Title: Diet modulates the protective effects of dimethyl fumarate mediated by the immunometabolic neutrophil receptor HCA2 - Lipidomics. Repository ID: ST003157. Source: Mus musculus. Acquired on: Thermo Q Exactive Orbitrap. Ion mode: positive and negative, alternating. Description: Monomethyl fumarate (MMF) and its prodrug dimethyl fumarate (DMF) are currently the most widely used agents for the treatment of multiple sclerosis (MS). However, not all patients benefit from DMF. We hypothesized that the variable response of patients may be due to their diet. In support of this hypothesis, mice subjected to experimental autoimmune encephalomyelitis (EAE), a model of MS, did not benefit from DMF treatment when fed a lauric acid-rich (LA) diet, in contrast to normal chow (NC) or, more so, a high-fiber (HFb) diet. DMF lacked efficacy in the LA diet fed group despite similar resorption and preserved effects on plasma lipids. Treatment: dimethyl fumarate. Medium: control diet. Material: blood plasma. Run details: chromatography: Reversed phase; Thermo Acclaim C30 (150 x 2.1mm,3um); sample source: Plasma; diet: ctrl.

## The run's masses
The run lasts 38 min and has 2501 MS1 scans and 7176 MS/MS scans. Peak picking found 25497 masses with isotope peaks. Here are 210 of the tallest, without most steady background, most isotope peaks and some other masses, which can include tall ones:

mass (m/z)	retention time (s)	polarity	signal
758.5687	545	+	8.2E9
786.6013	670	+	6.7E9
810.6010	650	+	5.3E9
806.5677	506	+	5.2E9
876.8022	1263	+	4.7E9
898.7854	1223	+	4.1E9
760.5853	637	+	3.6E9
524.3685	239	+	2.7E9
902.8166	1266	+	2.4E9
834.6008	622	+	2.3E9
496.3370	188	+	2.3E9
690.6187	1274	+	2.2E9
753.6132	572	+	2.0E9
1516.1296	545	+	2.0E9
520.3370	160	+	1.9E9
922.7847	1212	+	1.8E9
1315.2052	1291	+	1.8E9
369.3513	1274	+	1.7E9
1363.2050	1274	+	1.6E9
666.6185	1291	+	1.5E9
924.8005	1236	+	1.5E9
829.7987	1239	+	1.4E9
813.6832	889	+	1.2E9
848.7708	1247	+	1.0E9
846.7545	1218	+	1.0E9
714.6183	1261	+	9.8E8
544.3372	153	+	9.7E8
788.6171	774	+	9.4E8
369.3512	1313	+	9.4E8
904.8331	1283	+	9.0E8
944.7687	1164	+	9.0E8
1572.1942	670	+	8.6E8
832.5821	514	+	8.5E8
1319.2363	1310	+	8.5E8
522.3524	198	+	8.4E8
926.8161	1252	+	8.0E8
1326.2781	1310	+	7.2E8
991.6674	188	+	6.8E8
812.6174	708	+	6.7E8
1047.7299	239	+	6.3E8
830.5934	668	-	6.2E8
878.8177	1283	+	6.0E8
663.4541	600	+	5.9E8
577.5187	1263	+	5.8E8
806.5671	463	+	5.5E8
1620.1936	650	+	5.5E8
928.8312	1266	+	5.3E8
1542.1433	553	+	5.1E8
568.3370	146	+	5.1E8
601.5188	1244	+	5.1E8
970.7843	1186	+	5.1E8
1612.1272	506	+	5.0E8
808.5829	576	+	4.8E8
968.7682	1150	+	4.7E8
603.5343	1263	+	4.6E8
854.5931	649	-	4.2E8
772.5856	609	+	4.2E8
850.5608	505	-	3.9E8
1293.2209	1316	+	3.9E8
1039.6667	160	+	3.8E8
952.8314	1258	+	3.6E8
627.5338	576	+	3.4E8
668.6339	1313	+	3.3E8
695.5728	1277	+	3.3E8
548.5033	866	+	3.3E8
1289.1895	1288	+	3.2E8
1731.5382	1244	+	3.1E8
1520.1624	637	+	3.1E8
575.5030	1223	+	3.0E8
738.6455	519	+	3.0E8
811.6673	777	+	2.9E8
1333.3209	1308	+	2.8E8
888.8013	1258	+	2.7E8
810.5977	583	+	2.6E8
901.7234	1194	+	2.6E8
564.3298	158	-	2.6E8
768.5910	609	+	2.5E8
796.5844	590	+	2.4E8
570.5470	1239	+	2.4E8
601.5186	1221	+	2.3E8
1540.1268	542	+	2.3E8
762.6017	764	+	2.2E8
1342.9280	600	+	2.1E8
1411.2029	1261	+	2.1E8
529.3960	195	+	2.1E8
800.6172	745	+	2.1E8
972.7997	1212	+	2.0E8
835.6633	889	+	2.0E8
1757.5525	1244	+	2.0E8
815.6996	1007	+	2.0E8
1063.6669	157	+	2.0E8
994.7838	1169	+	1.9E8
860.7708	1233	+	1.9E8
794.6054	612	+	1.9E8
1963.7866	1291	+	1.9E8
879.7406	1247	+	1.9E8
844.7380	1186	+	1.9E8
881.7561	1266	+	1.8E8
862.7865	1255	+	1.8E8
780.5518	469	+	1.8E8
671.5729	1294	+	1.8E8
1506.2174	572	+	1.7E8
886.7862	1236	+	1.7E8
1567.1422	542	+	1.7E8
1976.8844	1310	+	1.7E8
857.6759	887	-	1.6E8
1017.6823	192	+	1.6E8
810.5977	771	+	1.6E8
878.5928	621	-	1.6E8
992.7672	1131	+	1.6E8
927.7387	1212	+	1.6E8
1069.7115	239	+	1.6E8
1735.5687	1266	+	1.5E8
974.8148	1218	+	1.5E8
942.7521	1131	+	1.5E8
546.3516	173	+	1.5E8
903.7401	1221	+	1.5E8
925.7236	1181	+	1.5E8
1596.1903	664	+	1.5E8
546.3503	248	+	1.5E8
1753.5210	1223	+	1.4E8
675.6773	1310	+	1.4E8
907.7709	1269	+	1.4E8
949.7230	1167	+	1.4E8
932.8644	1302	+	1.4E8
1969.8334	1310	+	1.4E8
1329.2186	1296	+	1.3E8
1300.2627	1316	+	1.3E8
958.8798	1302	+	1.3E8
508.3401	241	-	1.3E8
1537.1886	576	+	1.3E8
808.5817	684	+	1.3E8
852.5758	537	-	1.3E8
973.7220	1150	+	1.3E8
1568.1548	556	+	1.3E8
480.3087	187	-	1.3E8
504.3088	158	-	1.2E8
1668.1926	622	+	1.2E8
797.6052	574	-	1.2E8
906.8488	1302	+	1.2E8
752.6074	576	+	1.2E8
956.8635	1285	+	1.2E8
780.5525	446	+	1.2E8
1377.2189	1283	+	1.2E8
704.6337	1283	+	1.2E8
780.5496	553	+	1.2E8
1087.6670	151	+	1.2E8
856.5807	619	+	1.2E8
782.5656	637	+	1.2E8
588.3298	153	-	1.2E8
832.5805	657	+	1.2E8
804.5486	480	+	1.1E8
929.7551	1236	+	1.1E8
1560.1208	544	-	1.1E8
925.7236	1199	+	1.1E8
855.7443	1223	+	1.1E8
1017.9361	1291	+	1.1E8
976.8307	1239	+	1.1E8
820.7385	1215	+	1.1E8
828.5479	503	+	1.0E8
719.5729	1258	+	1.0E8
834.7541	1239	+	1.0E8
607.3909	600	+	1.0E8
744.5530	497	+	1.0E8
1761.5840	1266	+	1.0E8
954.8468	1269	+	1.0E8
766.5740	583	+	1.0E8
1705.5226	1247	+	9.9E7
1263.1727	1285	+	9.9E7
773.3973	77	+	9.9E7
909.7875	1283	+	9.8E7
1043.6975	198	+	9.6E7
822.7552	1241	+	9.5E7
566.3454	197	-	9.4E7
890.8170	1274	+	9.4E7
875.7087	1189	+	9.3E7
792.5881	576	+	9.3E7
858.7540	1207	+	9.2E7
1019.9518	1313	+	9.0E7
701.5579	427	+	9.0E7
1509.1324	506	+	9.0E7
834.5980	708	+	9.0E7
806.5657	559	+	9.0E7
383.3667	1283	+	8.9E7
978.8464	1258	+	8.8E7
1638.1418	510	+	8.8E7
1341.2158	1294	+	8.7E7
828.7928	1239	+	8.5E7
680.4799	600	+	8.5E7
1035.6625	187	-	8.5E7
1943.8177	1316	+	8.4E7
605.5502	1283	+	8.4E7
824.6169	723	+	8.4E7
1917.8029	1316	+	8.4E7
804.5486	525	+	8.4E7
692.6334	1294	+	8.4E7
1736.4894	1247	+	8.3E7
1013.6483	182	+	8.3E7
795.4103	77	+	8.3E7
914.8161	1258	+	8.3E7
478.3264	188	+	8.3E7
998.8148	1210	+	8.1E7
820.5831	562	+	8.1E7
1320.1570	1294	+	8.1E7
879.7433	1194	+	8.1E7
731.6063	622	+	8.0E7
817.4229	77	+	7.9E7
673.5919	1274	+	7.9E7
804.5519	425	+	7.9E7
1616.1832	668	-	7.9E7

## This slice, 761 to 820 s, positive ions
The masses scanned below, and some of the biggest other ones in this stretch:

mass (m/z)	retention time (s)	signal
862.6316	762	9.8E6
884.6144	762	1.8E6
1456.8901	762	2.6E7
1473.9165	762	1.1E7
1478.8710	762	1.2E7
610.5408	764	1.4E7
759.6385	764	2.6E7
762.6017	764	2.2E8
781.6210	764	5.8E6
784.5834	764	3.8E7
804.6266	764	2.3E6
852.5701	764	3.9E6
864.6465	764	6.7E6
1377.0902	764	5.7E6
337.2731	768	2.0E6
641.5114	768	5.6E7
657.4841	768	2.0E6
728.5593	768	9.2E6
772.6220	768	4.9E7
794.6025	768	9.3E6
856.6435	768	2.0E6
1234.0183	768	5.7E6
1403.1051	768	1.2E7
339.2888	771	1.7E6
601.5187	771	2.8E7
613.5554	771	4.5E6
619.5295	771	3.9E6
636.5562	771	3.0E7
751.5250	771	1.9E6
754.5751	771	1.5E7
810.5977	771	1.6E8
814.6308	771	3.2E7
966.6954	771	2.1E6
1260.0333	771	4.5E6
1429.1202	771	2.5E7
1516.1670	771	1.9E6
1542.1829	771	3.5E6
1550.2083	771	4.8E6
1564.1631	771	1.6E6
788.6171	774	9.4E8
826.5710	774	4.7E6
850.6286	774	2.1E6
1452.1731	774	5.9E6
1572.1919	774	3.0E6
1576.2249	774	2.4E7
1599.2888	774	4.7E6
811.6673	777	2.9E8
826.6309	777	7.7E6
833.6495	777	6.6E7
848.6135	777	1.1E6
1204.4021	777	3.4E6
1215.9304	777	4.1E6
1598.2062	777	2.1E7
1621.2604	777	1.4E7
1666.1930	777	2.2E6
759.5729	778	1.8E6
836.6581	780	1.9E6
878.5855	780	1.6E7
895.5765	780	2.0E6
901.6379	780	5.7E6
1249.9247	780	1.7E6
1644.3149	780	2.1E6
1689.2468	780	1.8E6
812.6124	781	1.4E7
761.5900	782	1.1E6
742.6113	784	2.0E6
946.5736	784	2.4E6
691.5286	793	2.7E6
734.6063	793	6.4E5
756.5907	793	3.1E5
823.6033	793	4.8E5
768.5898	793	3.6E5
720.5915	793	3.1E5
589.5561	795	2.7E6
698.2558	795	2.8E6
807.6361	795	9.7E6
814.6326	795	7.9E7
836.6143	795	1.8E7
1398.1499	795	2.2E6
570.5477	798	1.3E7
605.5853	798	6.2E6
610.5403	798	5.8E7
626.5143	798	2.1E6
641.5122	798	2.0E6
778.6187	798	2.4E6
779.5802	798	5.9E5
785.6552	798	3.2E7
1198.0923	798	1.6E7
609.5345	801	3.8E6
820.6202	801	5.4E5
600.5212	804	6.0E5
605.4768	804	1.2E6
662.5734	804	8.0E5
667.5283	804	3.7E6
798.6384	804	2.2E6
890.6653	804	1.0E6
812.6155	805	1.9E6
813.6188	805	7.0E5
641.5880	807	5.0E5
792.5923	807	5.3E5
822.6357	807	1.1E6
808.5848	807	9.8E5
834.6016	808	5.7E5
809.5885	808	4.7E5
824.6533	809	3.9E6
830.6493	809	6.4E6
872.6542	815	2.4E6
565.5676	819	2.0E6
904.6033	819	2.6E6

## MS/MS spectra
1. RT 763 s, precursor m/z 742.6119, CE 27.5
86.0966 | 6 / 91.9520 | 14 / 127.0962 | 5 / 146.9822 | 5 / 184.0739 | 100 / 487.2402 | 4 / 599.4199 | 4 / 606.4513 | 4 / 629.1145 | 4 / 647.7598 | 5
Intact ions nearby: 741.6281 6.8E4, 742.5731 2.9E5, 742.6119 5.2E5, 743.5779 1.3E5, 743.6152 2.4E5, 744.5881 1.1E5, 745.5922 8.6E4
Tentative composition C43H85NO6P+. This ion alone may not settle the call.
Peak assignments: m/z 184.0739 C5H15NO4P+ | m/z 86.0966 C5H12N+

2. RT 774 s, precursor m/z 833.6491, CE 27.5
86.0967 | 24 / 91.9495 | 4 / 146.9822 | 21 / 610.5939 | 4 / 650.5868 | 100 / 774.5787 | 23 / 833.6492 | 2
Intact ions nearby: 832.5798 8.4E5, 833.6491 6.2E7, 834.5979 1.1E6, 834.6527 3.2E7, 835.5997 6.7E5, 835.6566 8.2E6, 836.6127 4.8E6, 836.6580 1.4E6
Ion C47H91N2NaO6P+, likely [M+Na]+ of C47H91N2O6P; structure open. Class: Sphingolipids.
Peak assignments: m/z 833.6492 precursor | m/z 774.5787 C44H82NNaO6P+ (C3H9N lost) | m/z 146.9822 C2H5NaO4P+ | m/z 86.0967 C5H12N+

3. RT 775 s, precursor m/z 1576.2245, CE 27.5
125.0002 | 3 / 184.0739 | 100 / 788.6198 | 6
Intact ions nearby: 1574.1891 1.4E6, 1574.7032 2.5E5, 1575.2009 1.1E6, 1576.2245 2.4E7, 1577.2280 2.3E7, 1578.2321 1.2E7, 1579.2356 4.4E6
Probably PC 36:1, C44H86NO8P, as [2M+H]+. This ion alone may not settle the call.
Peak assignments: m/z 184.0739 C5H15NO4P+

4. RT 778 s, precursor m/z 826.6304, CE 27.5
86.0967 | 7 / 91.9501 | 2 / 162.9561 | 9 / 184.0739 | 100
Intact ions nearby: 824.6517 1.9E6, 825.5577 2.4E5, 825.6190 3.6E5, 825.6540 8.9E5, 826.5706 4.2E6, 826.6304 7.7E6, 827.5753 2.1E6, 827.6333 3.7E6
Composition C47H89NO8P+; not identified further. Class: Glycerophospholipids.
Peak assignments: m/z 184.0739 C5H15NO4P+ | m/z 86.0967 C5H12N+

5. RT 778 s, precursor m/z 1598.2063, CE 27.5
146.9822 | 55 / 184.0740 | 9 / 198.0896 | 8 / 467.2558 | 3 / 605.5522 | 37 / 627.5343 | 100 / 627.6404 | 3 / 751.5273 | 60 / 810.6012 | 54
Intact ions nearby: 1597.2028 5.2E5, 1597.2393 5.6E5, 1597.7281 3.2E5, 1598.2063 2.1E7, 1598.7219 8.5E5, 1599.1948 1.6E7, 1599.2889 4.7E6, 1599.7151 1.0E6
Comes out with scan 3, and together they fit one molecule, C44H86NO8P, as [2M+H]+ there and [2M+Na]+ here. The ion is then C88H172N2NaO16P2+.

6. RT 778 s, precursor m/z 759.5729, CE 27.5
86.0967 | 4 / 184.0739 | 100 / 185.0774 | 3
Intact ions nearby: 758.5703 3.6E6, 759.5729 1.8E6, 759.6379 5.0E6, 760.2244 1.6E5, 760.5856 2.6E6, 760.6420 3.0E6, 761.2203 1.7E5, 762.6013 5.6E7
Lipid PC 34:2 (C42H80NO8P, [M+H]+); chains and positions are not fixed. The selected precursor is its M+1 isotope peak. The spectrum may be mixed.

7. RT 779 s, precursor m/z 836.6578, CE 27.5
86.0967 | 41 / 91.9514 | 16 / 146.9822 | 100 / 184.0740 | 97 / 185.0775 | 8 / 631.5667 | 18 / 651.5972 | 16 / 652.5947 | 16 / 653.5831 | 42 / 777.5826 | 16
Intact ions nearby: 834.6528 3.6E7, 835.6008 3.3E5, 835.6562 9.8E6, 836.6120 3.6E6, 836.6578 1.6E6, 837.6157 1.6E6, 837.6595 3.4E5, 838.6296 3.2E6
Small ions: 86.0967 C5H12N+. The spectrum may be mixed.

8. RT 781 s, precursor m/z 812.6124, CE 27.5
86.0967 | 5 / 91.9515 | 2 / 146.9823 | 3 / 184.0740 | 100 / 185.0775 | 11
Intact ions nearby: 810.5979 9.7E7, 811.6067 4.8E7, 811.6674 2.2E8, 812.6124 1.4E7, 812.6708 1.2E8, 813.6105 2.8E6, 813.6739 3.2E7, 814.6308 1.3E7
Lipid PC 38:3 (C46H86NO8P, [M+H]+); chains and positions are not fixed.
Peak assignments: m/z 184.0740 C5H15NO4P+ | m/z 86.0967 C5H12N+

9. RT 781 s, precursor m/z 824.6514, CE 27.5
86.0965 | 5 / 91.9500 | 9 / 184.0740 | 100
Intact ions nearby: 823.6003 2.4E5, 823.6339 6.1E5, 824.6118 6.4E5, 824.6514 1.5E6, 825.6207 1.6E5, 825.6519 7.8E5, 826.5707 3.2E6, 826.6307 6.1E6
[M+H]+ of PC O-40:4, C48H90NO7P (rule-based lipid annotation).
Peak assignments: m/z 184.0740 C5H15NO4P+ | m/z 86.0965 C5H12N+

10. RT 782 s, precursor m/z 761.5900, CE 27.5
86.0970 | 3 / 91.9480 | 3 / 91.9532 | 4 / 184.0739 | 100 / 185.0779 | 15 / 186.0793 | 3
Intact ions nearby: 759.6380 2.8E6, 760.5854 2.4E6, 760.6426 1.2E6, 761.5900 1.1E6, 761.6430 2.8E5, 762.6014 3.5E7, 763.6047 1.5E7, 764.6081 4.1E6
Probably PC 34:1, C42H82NO8P, as [M+H]+. The selected precursor is its M+1 isotope peak.

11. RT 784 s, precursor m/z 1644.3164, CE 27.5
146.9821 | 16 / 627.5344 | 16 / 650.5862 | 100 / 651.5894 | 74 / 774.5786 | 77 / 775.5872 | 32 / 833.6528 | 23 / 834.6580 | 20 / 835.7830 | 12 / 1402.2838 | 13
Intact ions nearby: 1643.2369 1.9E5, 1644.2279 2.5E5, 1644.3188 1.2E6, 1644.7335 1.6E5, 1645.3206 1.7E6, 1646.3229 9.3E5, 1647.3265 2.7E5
Appears at about the same time as scan 2, and together they fit one molecule, C47H91N2O6P, as [M+Na]+ there and [2M+Na]+ here. The ion is then C94H182N4NaO12P2+.

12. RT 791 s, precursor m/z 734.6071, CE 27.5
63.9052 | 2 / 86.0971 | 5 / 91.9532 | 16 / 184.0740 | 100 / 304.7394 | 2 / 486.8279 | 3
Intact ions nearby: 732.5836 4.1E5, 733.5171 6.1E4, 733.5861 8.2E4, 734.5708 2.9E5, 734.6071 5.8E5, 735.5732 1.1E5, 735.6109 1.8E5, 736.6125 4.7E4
[M+H]+ of PC O-33:0, C41H84NO7P (rule-based lipid annotation).
Peak assignments: m/z 184.0740 C5H15NO4P+ | m/z 86.0971 C5H12N+

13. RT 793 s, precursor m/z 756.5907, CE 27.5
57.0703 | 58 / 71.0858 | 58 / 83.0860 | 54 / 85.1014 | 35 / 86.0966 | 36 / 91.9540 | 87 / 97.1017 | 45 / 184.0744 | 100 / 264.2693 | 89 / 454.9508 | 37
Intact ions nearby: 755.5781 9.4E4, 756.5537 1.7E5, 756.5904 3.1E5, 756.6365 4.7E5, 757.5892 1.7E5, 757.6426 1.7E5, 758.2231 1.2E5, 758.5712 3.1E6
Composition C41H84NNaO7P+; not identified further. Class: Glycerophospholipids. This ion alone may not settle the call.
Peak assignments: m/z 264.2693 C18H34N+ | m/z 97.1017 C7H13+ | m/z 86.0966 C5H12N+ | m/z 85.1014 C6H13+ | m/z 83.0860 C6H11+ | m/z 71.0858 C5H11+ | m/z 57.0703 C4H9+

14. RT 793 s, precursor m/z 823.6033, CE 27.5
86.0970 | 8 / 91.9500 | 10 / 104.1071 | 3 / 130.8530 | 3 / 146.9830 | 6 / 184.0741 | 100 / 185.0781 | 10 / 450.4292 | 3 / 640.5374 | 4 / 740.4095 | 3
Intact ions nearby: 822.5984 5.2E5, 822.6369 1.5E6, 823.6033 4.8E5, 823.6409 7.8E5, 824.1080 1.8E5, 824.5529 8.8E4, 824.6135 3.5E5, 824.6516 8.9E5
Tentative composition C46H84N2O8P+. This ion alone may not settle the call. The spectrum may be mixed.
Peak assignments: m/z 184.0741 C5H15NO4P+ | m/z 86.0970 C5H12N+

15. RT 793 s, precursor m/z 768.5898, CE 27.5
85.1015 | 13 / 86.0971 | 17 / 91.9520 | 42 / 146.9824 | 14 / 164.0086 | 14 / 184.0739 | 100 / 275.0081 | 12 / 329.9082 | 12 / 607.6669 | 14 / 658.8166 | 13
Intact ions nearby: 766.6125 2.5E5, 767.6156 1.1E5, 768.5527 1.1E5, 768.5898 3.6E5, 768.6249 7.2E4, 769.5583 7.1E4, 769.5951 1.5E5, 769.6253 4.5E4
Probably PC O-36:4, C44H82NO7P, as [M+H]+.

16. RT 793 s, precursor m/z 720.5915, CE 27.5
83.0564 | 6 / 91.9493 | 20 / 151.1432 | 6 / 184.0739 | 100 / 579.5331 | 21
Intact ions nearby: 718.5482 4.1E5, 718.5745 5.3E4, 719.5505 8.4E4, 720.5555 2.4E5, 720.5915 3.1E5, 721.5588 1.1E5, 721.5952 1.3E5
[M+H]+ of PC O-32:0, C40H82NO7P (rule-based lipid annotation). Sum composition; the individual chains are not resolved.
Peak assignments: m/z 184.0739 C5H15NO4P+

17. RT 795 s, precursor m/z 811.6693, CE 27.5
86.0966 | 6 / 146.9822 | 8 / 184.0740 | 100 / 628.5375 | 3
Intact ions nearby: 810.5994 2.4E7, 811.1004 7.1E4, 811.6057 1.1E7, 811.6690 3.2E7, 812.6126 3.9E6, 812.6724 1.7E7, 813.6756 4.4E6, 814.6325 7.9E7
This mass peaks at the same time as that of scan 2, and the two masses fit one molecule, C47H91N2O6P, as [M+Na]+ there and [M+H]+ here. Lipid SM 42:3;O2 (C47H91N2O6P, [M+H]+); chains and positions are not fixed.
Peak assignments: m/z 184.0740 C5H15NO4P+ | m/z 86.0966 C5H12N+

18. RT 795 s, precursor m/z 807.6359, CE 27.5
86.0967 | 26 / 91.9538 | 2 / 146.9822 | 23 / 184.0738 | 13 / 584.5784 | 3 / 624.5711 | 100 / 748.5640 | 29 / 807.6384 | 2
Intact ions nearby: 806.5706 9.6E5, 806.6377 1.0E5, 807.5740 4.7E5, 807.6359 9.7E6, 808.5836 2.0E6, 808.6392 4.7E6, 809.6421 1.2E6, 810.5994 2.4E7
Lipid SM 40:2;O2 (C45H89N2O6P, [M+Na]+); chains and positions are not fixed.
Peak assignments: m/z 807.6384 precursor | m/z 748.5640 C42H80NNaO6P+ (C3H9N lost) | m/z 146.9822 C2H5NaO4P+ | m/z 86.0967 C5H12N+

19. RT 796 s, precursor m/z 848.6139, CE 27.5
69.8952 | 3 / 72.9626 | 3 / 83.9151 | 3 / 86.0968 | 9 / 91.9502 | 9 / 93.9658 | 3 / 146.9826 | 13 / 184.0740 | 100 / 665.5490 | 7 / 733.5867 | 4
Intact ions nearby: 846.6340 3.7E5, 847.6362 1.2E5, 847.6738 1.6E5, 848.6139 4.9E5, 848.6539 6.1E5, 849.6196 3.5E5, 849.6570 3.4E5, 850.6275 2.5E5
Ion C49H87NO8P+, likely [M+H]+ of C49H86NO8P; structure open. Class: Glycerophospholipids.
Peak assignments: m/z 184.0740 C5H15NO4P+ | m/z 86.0968 C5H12N+

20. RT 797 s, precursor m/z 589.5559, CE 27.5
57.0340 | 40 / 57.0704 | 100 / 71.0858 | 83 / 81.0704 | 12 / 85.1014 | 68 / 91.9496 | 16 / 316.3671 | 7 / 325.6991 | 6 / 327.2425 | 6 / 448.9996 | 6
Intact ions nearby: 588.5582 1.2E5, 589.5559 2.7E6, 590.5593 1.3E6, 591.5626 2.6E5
Composition C39H73O3+; not identified further.
Peak assignments: m/z 85.1014 C6H13+ | m/z 81.0704 C6H9+ | m/z 71.0858 C5H11+ | m/z 57.0704 C4H9+ | m/z 57.0340 C3H5O+

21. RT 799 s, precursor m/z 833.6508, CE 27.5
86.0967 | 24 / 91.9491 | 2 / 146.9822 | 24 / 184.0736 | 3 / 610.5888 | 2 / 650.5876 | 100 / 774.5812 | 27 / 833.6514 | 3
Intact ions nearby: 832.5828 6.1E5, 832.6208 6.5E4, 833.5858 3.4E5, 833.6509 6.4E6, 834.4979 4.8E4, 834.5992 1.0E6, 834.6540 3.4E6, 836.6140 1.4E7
Comes out with scan 17, and together they fit one molecule, C47H91N2O6P, as [M+H]+ there and [M+Na]+ here. That would make the ion C47H91N2NaO6P+.
Peak assignments: m/z 833.6514 precursor | m/z 774.5812 C44H82NNaO6P+ (C3H9N lost) | m/z 146.9822 C2H5NaO4P+ | m/z 86.0967 C5H12N+

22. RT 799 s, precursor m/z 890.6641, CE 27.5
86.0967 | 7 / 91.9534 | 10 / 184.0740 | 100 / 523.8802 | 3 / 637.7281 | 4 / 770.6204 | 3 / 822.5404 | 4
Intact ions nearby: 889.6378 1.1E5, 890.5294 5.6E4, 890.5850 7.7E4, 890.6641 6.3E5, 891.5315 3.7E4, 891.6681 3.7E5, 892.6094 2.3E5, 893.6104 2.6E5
Fragments are those of a phosphatidylcholine. Mass fits PC 44:6, C52H92NO8P, as [M+H]+.
Peak assignments: m/z 184.0740 C5H15NO4P+ | m/z 86.0967 C5H12N+

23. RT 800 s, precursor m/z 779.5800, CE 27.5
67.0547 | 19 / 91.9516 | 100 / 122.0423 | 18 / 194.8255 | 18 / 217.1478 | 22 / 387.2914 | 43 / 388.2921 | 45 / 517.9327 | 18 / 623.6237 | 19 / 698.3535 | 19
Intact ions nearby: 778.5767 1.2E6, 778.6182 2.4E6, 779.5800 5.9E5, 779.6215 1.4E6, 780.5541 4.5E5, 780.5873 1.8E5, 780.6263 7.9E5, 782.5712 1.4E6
Tentative composition C45H81NO7P+. The selected precursor is its M+1 isotope peak. The spectrum may be mixed.

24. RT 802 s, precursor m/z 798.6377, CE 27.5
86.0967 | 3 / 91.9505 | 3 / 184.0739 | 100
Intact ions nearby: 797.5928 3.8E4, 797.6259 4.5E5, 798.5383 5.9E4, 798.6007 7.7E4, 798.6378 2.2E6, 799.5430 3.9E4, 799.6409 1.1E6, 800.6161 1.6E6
Ion C46H89NO7P+, likely [M+H]+ of C46H88NO7P; structure open.
Peak assignments: m/z 184.0739 C5H15NO4P+

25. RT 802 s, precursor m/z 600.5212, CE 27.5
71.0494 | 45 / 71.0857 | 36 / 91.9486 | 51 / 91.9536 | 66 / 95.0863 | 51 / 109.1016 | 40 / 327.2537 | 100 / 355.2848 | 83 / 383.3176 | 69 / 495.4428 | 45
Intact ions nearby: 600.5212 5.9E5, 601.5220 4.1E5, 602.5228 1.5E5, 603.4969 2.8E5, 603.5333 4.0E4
Ion C35H70NO6+, likely [M+NH4]+ of C35H66O6; structure open.
Peak assignments: m/z 495.4428 C31H59O4+ | m/z 383.3176 C23H43O4+ | m/z 355.2848 C21H39O4+ | m/z 327.2537 C19H35O4+ | m/z 109.1016 C8H13+ | m/z 95.0863 C7H11+ | m/z 71.0857 C5H11+ | m/z 71.0494 C4H7O+

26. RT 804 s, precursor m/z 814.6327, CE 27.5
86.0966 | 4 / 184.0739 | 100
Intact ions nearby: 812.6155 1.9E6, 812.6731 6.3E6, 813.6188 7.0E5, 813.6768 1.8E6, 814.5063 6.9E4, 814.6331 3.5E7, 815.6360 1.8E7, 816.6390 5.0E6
Ion C46H89NO8P+, likely [M+H]+ of C46H88NO8P; structure open. Class: Glycerophospholipids.
Peak assignments: m/z 184.0739 C5H15NO4P+

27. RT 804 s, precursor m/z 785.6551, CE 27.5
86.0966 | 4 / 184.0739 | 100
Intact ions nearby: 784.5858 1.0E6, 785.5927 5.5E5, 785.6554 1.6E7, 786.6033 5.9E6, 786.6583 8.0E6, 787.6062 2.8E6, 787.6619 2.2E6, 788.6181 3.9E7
Comes out with scan 18, and together they fit one molecule, C45H89N2O6P, as [M+Na]+ there and [M+H]+ here. Level 3: SM 40:2;O2 | C45H89N2O6P | [M+H]+.
Peak assignments: m/z 184.0739 C5H15NO4P+ | m/z 86.0966 C5H12N+

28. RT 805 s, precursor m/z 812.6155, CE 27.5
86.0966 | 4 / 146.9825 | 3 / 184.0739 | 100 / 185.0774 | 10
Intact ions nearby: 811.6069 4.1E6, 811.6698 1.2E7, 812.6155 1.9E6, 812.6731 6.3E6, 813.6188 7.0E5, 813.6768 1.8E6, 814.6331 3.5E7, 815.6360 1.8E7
Ion C46H87NO8P+, likely [M+H]+ of C46H86NO8P; structure open. Class: Glycerophospholipids. The spectrum may be mixed.
Peak assignments: m/z 184.0739 C5H15NO4P+ | m/z 86.0966 C5H12N+

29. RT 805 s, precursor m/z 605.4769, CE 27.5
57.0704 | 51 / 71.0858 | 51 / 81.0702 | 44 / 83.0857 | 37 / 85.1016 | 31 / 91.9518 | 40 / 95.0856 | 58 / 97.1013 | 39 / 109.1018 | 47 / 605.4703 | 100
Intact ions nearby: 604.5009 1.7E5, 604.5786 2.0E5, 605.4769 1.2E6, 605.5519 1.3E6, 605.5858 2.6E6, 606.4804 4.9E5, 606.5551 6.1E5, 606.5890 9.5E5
Elutes with scan 25, and the two masses fit one molecule, C35H66O6, as [M+NH4]+ there and [M+Na]+ here. Without that clue: Formula candidates: C37H65O6+, score 0.66. The first would be C37H64O6 as [M+H]+. Under C37H65O6+: fragment formulas: 109.1018 C8H13+, 97.1013 C7H13+, 95.0856 C7H11+, 85.1016 C6H13+, 83.0857 C6H11+, 81.0702 C6H9+, 71.0858 C5H11+, 57.0704 C4H9+. The spectrum may be mixed.

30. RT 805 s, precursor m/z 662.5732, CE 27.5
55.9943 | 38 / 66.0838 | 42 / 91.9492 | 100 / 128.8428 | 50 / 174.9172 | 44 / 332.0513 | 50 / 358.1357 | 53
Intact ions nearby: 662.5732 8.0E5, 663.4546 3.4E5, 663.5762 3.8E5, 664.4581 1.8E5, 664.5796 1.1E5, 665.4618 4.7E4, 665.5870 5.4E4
Tentative composition C41H76NO5+. This ion alone may not settle the call. Much of the strong signal is not assigned to this ion.

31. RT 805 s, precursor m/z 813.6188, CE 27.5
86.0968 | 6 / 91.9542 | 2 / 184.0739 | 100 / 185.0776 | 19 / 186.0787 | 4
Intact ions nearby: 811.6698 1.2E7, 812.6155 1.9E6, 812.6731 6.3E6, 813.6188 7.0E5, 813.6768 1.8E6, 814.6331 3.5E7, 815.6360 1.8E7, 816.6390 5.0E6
Probably PC 38:3, C46H86NO8P, as [M+H]+. The selected precursor is its M+1 isotope peak. The spectrum may be mixed.

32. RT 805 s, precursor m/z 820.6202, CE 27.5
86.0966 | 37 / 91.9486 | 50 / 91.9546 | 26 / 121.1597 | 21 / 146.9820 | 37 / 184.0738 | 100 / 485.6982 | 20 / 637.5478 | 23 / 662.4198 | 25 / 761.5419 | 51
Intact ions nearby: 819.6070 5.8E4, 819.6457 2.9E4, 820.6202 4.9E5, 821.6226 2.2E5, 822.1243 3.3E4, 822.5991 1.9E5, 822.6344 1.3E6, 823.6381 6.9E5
Appears at about the same time as scan 24, and together they fit one molecule, C46H88NO7P, as [M+H]+ there and [M+Na]+ here. Without that clue: Probably PC O-40:6, C48H86NO7P, as [M+H]+. Much of the strong signal is not assigned to this ion.

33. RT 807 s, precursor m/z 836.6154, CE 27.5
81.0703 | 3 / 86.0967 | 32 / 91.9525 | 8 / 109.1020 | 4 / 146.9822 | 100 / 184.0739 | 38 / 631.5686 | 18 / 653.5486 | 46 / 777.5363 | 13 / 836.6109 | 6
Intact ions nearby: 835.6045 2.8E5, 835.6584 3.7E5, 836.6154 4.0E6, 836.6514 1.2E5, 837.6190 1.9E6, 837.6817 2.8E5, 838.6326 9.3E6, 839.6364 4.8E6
Appears at about the same time as scan 26, and together they fit one molecule, C46H88NO8P, as [M+H]+ there and [M+Na]+ here. So this ion is probably C46H88NNaO8P+.
Peak assignments: m/z 836.6109 precursor | m/z 146.9822 C2H5NaO4P+ | m/z 86.0967 C5H12N+

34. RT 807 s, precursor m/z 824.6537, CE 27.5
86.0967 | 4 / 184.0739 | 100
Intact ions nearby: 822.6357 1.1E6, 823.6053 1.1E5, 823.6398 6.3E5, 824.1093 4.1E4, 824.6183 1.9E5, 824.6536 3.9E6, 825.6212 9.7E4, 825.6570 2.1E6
Lipid PC O-40:4 (C48H90NO7P, [M+H]+); chains and positions are not fixed.
Peak assignments: m/z 184.0739 C5H15NO4P+

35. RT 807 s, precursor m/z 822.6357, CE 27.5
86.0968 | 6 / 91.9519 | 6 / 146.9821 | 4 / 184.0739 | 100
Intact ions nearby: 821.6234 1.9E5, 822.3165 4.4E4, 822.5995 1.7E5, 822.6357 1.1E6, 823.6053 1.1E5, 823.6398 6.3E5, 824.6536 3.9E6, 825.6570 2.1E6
Ion C48H89NO7P+, likely [M+H]+ of C48H88NO7P; structure open. Class: Glycerophospholipids.
Peak assignments: m/z 184.0739 C5H15NO4P+ | m/z 86.0968 C5H12N+

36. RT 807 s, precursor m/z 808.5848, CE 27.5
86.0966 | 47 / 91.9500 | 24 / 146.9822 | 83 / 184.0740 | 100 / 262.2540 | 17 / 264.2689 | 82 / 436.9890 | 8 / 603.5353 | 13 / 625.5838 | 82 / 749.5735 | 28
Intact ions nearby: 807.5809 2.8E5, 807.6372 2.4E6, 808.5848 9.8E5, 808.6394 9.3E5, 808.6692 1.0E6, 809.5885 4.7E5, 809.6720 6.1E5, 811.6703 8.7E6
Ion C46H83NO8P+, likely [M+H]+ of C46H82NO8P; structure open. Class: Glycerophospholipids. The spectrum may be mixed.
Peak assignments: m/z 603.5353 C39H71O4+ | m/z 264.2689 C18H34N+ | m/z 262.2540 C18H32N+ | m/z 184.0740 C5H15NO4P+ | m/z 86.0966 C5H12N+

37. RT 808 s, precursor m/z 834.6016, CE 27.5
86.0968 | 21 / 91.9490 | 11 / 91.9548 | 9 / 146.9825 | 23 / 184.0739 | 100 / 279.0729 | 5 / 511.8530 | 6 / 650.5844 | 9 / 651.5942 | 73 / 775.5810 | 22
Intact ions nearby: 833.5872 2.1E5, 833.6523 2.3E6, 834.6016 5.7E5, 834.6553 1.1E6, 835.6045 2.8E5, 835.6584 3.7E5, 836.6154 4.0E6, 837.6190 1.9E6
Ion C48H85NO8P+, likely [M+H]+ of C48H84NO8P; structure open. A better scan would help confirm this. The spectrum may be mixed.
Peak assignments: m/z 651.5942 C41H79O5+ | m/z 184.0739 C5H15NO4P+ | m/z 86.0968 C5H12N+

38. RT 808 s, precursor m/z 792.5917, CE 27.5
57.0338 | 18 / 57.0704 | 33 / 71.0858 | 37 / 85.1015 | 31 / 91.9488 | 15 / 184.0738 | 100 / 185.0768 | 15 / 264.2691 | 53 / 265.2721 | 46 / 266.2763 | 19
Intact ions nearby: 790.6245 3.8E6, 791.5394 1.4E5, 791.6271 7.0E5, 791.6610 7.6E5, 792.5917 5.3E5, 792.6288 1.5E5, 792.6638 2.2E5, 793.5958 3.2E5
Level 3: PC O-38:6 | C46H82NO7P | [M+H]+.
Peak assignments: m/z 264.2691 C18H34N+ | m/z 184.0738 C5H15NO4P+ | m/z 85.1015 C6H13+ | m/z 71.0858 C5H11+ | m/z 57.0704 C4H9+ | m/z 57.0338 C3H5O+

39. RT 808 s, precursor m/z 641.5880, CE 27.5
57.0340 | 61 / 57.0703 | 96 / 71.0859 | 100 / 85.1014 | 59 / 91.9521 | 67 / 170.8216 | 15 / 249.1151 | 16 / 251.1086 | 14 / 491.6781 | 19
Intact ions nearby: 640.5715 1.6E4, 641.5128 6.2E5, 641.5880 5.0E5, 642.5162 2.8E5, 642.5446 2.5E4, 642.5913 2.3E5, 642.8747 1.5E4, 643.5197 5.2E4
Small ions: 85.1014 C6H13+, 71.0859 C5H11+, 57.0703 C4H9+, 57.0340 C3H5O+. The spectrum may be mixed.

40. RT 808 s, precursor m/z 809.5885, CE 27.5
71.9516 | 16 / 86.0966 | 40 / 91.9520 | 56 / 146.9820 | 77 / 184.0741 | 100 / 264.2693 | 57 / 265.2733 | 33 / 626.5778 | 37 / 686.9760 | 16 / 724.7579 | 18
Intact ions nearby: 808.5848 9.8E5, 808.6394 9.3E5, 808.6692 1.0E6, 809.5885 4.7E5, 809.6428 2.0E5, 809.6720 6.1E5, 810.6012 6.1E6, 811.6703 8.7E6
Tentative composition C46H83NO8P+. The selected precursor is its M+1 isotope peak. The spectrum may be mixed.

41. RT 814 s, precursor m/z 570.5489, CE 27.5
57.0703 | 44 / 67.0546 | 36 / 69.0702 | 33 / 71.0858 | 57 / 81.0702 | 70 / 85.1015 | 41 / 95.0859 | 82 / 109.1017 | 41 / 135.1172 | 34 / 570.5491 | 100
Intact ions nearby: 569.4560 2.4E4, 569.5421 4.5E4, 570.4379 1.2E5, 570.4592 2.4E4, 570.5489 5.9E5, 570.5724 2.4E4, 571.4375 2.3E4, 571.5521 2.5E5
Small ions: 135.1172 C10H15+, 109.1017 C8H13+, 95.0859 C7H11+, 85.1015 C6H13+, 81.0702 C6H9+, 71.0858 C5H11+, 69.0702 C5H9+, 67.0546 C5H7+, 57.0703 C4H9+. Formula candidates: C35H72NO4+, score 0.44.

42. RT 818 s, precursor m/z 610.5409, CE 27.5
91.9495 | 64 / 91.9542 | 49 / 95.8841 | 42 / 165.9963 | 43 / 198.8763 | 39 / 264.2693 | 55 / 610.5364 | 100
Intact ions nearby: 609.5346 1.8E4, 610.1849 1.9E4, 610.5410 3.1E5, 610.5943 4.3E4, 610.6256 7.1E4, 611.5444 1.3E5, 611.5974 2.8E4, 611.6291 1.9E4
Likely inorganic or metal-containing ion.

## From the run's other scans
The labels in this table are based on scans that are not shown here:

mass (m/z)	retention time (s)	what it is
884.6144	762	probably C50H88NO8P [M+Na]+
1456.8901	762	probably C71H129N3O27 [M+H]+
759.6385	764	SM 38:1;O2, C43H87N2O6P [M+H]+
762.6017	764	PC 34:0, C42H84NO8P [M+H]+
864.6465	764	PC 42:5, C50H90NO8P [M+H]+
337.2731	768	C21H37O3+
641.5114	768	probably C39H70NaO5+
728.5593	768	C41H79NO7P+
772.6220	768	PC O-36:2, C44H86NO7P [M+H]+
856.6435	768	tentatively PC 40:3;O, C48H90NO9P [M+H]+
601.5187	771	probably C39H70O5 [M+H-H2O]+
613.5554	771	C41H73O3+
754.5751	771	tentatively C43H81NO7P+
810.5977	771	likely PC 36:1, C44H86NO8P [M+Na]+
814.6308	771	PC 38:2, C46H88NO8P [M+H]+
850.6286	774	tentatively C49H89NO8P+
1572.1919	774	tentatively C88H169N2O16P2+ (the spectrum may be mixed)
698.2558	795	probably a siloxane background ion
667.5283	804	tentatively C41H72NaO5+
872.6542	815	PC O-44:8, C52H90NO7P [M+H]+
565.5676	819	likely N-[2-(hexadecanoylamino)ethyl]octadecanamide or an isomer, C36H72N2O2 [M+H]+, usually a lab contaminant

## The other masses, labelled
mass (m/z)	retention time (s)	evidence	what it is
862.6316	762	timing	probably [M+H]+ of the molecule that gives 884.6144 (C50H88NO8P)
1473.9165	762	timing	probably [M+NH4]+ of the molecule that gives 1456.8901 (C71H129N3O27)
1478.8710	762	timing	probably [M+Na]+ of the molecule that gives 1456.8901 (C71H129N3O27)
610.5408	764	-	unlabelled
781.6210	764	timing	probably [M+Na]+ of the molecule that gives 759.6385 (SM 38:1;O2)
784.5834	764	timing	probably [M+Na]+ of the molecule that gives 762.6017 (PC 34:0)
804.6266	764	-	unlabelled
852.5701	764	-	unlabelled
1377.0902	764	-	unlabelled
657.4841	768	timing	probably [M+K]+ of the molecule that gives 641.5114 (C39H70O5)
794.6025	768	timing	probably [M+Na]+ of the molecule that gives 772.6220 (PC O-36:2)
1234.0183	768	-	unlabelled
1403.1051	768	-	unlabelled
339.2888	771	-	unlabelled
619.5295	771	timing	probably [M+H]+ of the molecule that gives 641.5114 (C39H70O5)
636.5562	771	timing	probably [M+NH4]+ of the molecule that gives 641.5114 (C39H70O5)
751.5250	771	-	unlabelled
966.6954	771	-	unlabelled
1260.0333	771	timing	probably [2M+Na]+ of the molecule that gives 641.5114 (C39H70O5)
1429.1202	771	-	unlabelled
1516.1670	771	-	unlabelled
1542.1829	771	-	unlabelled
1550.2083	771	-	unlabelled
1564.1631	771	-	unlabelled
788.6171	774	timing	probably [M+H]+ of the molecule that gives 810.5977 (likely PC 36:1)
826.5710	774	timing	probably [M+K]+ of the molecule that gives 810.5977 (likely PC 36:1)
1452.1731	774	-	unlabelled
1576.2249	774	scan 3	likely PC 36:1, C44H86NO8P [2M+H]+
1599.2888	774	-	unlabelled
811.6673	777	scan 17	SM 42:3;O2, C47H91N2O6P [M+H]+
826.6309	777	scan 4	C47H89NO8P+
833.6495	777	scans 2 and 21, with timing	probably [M+Na]+ of the molecule that gives 811.6673 (SM 42:3;O2)
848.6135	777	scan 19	probably C49H86NO8P [M+H]+
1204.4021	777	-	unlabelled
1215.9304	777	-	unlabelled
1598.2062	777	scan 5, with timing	probably [2M+Na]+ of the molecule that gives 1576.2249 (likely PC 36:1)
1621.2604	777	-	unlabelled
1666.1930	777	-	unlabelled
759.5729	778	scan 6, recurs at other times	perhaps an isotope peak of C42H81NO8P+ (perhaps background, or a peak's tail)
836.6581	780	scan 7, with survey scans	probably an isotope peak of 833.6495
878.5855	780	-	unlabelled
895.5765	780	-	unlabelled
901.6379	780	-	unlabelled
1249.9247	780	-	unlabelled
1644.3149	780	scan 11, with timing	probably [2M+Na]+ of the molecule that gives 811.6673 (SM 42:3;O2)
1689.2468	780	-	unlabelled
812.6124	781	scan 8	PC 38:3, C46H86NO8P [M+H]+
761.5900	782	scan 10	perhaps an isotope peak of C42H83NO8P+
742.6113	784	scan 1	tentatively C43H85NO6P+
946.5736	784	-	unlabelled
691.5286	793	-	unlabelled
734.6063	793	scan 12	PC O-33:0, C41H84NO7P [M+H]+
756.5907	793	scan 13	probably C41H84NNaO7P+
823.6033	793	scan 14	tentatively C46H84N2O8P+ (the spectrum may be mixed)
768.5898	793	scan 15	likely PC O-36:4, C44H82NO7P [M+H]+
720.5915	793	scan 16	PC O-32:0, C40H82NO7P [M+H]+
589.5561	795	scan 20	C39H73O3+
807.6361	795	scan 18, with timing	probably [M+Na]+ of the molecule that gives 785.6552 (SM 40:2;O2)
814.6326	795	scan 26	probably C46H88NO8P [M+H]+
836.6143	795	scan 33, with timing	probably [M+Na]+ of the molecule that gives 814.6326 (C46H88NO8P)
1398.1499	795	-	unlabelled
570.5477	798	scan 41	unlabelled
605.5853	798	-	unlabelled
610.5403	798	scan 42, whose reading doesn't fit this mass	unlabelled
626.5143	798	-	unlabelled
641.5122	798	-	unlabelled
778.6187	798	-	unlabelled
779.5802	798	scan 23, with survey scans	probably an isotope peak of 778.5769
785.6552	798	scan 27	SM 40:2;O2, C45H89N2O6P [M+H]+
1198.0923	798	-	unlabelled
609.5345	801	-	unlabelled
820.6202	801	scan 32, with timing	likely PC O-40:6, C48H86NO7P [M+H]+ (the spectrum may be mixed), though it may just be [M+Na]+ of the molecule that gives 798.6384 (C46H88NO7P)
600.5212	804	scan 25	probably C35H66O6 [M+NH4]+
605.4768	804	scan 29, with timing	probably [M+Na]+ of the molecule that gives 600.5212 (C35H66O6)
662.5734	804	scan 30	tentatively C41H76NO5+ (the spectrum may be mixed)
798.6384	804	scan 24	probably C46H88NO7P [M+H]+
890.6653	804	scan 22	PC 44:6, C52H92NO8P [M+H]+
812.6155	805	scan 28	probably C46H86NO8P [M+H]+ (the spectrum may be mixed)
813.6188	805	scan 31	perhaps an isotope peak of C46H87NO8P+
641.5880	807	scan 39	unlabelled
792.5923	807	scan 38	PC O-38:6, C46H82NO7P [M+H]+
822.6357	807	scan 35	probably C48H88NO7P [M+H]+
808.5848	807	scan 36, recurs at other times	probably C46H82NO8P [M+H]+ (the spectrum may be mixed) (perhaps background, or a peak's tail)
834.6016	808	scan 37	probably C48H84NO8P [M+H]+ (the spectrum may be mixed)
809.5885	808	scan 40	perhaps an isotope peak of C46H83NO8P+
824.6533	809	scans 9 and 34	PC O-40:4, C48H90NO7P [M+H]+
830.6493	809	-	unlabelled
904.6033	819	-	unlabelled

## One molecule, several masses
- At 762 s, 3 masses probably come from one molecule, C71H129N3O27: 1456.8901 [M+H]+, 1478.8710 [M+Na]+ and 1473.9165 [M+NH4]+.
- At 762 s, 2 masses probably come from one molecule, C50H88NO8P: 884.6144 [M+Na]+ and 862.6316 [M+H]+.
- At 764 s, 2 masses probably come from one molecule, PC 34:0 (C42H84NO8P): 762.6017 [M+H]+ and 784.5834 [M+Na]+.
- At 764 s, 2 masses probably come from one molecule, SM 38:1;O2 (C43H87N2O6P): 759.6385 [M+H]+ and 781.6210 [M+Na]+.
- At 768 s, 2 masses probably come from one molecule, PC O-36:2 (C44H86NO7P): 772.6220 [M+H]+ and 794.6025 [M+Na]+.
- At 768 s, 5 masses probably come from one molecule, C39H70O5: 641.5114 [M+Na]+, 619.5295 [M+H]+, 636.5562 [M+NH4]+, 657.4841 [M+K]+ and 1260.0333 [2M+Na]+.
- At 771 s, 3 masses probably come from one molecule, likely PC 36:1 (C44H86NO8P): 810.5977 [M+Na]+, 788.6171 [M+H]+ and 826.5710 [M+K]+.
- At 774 s, 2 masses probably come from one molecule, likely PC 36:1 (C44H86NO8P): 1576.2249 [2M+H]+ and 1598.2062 [2M+Na]+.
- At 777 s, 3 masses probably come from one molecule, SM 42:3;O2 (C47H91N2O6P): 811.6673 [M+H]+, 833.6495 [M+Na]+ and 1644.3149 [2M+Na]+.
- At 795 s, 2 masses probably come from one molecule, C46H88NO8P: 814.6326 [M+H]+ and 836.6143 [M+Na]+.
- At 798 s, 2 masses probably come from one molecule, SM 40:2;O2 (C45H89N2O6P): 785.6552 [M+H]+ and 807.6361 [M+Na]+.
- At 804 s, 2 masses probably come from one molecule, C35H66O6: 600.5212 [M+NH4]+ and 605.4768 [M+Na]+.